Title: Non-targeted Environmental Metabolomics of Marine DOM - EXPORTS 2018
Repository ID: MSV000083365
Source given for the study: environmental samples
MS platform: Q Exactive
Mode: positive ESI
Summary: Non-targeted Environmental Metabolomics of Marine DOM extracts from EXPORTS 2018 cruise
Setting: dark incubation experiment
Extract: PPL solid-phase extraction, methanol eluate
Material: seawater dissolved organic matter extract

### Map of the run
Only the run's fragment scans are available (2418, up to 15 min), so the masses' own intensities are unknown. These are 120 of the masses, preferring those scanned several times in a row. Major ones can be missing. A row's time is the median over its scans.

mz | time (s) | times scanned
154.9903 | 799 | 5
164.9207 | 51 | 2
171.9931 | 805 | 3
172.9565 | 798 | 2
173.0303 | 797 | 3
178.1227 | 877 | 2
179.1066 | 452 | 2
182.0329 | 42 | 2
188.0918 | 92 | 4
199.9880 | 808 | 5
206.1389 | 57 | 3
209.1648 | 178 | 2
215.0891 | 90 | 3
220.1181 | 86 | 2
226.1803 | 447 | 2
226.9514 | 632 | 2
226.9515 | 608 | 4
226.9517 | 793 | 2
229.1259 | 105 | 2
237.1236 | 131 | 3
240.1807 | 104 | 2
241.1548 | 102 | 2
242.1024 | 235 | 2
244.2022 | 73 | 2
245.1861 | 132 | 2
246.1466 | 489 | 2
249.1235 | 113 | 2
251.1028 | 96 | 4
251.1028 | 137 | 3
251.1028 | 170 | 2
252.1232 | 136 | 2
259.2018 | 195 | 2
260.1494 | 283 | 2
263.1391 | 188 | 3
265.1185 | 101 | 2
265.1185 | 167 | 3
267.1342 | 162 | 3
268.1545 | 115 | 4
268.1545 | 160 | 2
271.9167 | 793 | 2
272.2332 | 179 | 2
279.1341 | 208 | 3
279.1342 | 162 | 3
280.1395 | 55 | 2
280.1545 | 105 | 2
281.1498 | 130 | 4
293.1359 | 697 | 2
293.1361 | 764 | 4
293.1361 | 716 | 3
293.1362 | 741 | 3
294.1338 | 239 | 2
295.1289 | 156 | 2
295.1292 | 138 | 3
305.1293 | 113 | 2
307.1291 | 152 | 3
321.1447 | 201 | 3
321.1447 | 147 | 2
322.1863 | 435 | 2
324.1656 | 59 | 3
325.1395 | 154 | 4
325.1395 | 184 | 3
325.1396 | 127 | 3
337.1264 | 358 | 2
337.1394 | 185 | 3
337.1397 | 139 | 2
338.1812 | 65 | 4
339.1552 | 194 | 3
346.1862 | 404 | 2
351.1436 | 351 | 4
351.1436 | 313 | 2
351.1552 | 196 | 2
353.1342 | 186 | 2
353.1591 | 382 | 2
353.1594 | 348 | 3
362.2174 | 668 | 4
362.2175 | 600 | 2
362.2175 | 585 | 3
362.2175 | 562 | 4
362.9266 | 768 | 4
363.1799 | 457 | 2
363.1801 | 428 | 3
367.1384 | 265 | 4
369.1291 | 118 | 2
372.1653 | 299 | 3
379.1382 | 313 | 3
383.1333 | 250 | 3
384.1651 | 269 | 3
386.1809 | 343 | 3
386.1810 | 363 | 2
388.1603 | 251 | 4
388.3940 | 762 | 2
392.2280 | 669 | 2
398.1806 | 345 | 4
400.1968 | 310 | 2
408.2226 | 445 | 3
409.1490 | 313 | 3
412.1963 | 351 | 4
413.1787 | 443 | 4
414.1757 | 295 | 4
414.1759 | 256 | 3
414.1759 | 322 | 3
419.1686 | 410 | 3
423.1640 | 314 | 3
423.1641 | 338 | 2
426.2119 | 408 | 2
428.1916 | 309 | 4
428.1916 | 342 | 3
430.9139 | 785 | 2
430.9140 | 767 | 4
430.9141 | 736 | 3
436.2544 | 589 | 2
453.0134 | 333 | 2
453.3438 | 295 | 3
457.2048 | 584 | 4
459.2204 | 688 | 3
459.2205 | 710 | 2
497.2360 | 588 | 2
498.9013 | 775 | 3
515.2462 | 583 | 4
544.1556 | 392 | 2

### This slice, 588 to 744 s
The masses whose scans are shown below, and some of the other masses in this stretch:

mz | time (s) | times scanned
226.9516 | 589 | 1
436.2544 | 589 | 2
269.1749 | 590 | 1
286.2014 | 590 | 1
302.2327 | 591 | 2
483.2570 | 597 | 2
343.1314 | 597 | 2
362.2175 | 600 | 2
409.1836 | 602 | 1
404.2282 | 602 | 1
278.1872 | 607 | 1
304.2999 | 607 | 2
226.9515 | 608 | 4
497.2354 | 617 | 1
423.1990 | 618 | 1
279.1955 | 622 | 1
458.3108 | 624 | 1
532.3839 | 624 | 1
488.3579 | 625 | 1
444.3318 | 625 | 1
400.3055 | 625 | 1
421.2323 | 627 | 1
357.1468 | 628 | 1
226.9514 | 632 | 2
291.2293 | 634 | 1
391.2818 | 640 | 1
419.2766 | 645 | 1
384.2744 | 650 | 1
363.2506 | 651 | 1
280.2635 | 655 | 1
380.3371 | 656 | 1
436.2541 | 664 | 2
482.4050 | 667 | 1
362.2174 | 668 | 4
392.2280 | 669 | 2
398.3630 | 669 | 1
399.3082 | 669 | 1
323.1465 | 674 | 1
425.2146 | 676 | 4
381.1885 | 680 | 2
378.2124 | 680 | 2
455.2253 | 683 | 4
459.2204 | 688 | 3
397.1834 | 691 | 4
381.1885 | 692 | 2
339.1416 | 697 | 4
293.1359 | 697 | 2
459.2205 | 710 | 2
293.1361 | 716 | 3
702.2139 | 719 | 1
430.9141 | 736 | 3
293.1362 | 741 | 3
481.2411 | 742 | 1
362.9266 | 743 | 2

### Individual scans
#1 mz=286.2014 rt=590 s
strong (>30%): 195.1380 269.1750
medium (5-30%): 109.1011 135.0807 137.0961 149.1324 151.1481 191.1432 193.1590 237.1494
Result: The ion is C15H28NO4+. Confidence 1.00.

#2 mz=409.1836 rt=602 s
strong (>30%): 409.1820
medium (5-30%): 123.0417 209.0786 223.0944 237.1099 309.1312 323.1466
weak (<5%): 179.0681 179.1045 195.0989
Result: Ion C19H30NaO8+, likely [M+Na]+ of C19H30O8; structure open. Confidence 0.93.

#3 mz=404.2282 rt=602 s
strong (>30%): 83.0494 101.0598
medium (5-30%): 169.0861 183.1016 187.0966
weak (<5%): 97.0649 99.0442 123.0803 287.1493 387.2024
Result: Appears at about the same time as scan 2, and together they fit one molecule, C19H30O8, as [M+Na]+ there and [M+NH4]+ here. That would make the ion C19H34NO8+.

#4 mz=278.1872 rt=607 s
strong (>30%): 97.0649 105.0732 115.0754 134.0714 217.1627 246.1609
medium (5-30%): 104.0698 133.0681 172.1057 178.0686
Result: Losses from the precursor: CH4O to 246.1609. By mass alone: 134.0714 C7H8N3+, 115.0754 C6H11O2+, 97.0649 C6H9O+.

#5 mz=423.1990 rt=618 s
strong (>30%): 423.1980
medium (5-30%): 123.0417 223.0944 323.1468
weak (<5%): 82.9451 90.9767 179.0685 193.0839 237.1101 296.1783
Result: The ion is C20H32NaO8+. Confidence 0.97.

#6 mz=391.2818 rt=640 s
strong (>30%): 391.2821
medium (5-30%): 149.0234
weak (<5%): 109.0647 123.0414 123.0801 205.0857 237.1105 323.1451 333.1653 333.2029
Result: Ion C22H40NaO4+, likely [M+Na]+ of C22H40O4; structure open.

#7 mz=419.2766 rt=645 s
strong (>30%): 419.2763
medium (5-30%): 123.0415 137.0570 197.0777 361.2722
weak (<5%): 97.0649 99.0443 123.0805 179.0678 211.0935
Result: Best ion formula, uncertain: C23H40NaO5+. Another ion of the same compound would help confirm this. Confidence 0.70.

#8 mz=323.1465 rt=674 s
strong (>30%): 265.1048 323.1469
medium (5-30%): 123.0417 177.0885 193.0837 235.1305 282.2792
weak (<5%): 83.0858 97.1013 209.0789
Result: Ion C15H24NaO6+, likely [M+Na]+ of C15H24O6; structure open. Confidence 0.94.

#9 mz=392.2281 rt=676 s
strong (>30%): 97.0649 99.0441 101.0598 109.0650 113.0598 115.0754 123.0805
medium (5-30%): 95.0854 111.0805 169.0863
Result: Best ion formula, uncertain: C18H34NO8+. Confidence 0.64.

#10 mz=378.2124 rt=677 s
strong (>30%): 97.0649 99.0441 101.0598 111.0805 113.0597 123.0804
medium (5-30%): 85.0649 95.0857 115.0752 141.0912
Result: Best ion formula, uncertain: C17H32NO8+. Confidence 0.86.
Candidates for C17H28O8 [M+NH4]+, with the chance of each:
CCOC(=O)CCC1OCC(COC(=O)CCC2(C)OCC(C)O2)O1 0.11
other 0.89

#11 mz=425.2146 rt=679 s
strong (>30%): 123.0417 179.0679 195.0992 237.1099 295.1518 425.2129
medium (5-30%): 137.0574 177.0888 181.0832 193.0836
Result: Ion C20H34NaO8+, likely [M+Na]+ of C20H34O8; structure open. Confidence 0.93.

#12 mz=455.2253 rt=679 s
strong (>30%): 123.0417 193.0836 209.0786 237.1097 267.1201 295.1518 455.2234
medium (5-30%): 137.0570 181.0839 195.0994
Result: Ion C21H36NaO9+, likely [M+Na]+ of C21H36O9; structure open. Confidence 0.91.

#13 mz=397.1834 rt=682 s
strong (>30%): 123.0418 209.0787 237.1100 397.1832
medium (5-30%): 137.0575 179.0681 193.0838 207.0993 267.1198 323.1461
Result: Ion C18H30NaO8+, likely [M+Na]+ of C18H30O8; structure open. Confidence 0.90.

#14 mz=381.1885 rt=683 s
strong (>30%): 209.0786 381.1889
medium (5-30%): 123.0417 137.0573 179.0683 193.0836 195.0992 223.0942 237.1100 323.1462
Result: Ion C18H30NaO7+, likely [M+Na]+ of C18H30O7; structure open. Confidence 0.96.

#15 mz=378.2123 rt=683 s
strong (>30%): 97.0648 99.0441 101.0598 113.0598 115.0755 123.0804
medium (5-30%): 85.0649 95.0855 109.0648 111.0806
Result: Best ion formula, uncertain: C17H32NO8+. Confidence 0.87.

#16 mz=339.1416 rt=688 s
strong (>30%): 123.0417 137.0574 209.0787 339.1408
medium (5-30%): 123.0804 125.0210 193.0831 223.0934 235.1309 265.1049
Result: Ion C15H24NaO7+, likely [M+Na]+ of C15H24O7; structure open. Confidence 0.90.

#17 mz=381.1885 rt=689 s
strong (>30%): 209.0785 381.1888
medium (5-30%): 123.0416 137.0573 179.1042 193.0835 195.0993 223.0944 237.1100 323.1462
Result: Ion C18H30NaO7+, likely [M+Na]+ of C18H30O7; structure open. Confidence 0.96.

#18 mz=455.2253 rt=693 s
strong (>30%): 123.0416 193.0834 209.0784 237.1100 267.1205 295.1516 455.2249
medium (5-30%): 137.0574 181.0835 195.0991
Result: Ion C21H36NaO9+, likely [M+Na]+ of C21H36O9; structure open. Confidence 0.92.

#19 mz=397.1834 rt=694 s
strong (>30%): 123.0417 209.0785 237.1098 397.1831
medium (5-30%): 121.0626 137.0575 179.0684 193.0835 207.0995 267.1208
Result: Ion C18H30NaO8+, likely [M+Na]+ of C18H30O8; structure open. Confidence 0.91.

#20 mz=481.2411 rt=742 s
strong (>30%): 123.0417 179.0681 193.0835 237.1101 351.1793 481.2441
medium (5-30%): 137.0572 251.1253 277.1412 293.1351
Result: Formula candidates: C23H38NaO9+, score 0.31.

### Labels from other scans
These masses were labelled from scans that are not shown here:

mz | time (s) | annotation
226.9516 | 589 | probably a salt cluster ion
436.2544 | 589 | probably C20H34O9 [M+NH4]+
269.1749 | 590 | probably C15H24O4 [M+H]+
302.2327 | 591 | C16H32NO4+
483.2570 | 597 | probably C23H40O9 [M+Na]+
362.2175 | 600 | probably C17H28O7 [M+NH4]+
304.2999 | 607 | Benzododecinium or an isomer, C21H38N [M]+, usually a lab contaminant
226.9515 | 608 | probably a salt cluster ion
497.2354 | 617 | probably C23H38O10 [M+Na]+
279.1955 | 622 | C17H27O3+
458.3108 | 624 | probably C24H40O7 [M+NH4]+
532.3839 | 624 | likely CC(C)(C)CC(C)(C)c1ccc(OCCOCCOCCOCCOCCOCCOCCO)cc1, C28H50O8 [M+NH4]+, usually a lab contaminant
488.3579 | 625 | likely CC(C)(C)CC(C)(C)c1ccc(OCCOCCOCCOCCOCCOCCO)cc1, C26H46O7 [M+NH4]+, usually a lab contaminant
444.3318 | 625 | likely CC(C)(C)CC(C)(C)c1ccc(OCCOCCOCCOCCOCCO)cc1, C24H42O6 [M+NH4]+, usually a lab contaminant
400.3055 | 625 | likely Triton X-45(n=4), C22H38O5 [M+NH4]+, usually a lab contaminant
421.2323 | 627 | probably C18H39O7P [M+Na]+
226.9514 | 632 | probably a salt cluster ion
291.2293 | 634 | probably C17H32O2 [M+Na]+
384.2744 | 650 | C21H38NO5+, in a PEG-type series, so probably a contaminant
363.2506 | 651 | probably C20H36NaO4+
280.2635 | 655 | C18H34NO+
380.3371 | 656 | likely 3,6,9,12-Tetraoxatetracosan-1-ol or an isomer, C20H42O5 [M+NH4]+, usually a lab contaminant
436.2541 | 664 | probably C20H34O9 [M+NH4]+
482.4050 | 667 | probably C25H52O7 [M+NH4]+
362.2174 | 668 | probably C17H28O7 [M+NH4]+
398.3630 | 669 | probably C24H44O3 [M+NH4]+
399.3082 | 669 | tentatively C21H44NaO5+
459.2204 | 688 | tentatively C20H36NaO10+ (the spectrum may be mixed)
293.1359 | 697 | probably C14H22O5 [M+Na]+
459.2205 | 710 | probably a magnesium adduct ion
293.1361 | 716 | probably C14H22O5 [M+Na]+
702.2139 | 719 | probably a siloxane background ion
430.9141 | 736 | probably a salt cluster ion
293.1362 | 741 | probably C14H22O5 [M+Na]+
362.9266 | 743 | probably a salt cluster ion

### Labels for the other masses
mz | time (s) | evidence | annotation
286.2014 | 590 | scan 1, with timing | probably [M+NH4]+ of the molecule that gives 269.1749 (C15H24O4)
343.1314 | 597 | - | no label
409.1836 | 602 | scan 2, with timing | probably [M+Na]+ of the molecule that gives 404.2282 (C19H30O8)
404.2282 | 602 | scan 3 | probably C19H30O8 [M+NH4]+
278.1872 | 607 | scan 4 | no label
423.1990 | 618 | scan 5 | C20H32NaO8+
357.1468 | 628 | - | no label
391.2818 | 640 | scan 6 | probably C22H40O4 [M+Na]+
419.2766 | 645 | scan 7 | tentatively C23H40NaO5+
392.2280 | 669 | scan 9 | tentatively C18H34NO8+
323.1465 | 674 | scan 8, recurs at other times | probably C15H24O6 [M+Na]+ (perhaps background, or a peak's tail)
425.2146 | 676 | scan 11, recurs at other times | probably C20H34O8 [M+Na]+ (perhaps background, or a peak's tail)
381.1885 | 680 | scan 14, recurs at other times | probably C18H30O7 [M+Na]+ (perhaps background, or a peak's tail)
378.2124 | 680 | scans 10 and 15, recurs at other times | tentatively C17H32NO8+ (perhaps background, or a peak's tail)
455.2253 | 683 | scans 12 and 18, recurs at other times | probably C21H36O9 [M+Na]+ (perhaps background, or a peak's tail)
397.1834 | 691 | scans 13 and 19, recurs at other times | probably C18H30O8 [M+Na]+ (perhaps background, or a peak's tail)
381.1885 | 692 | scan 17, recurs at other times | probably C18H30O7 [M+Na]+ (perhaps background, or a peak's tail)
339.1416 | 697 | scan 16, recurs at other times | probably C15H24O7 [M+Na]+ (perhaps background, or a peak's tail)
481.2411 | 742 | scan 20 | no label

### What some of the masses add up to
- At 590 s, 2 masses probably come from one molecule, C15H24O4: 269.1749 [M+H]+ and 286.2014 [M+NH4]+.
- At 602 s, 2 masses probably come from one molecule, C19H30O8: 404.2282 [M+NH4]+ and 409.1836 [M+Na]+.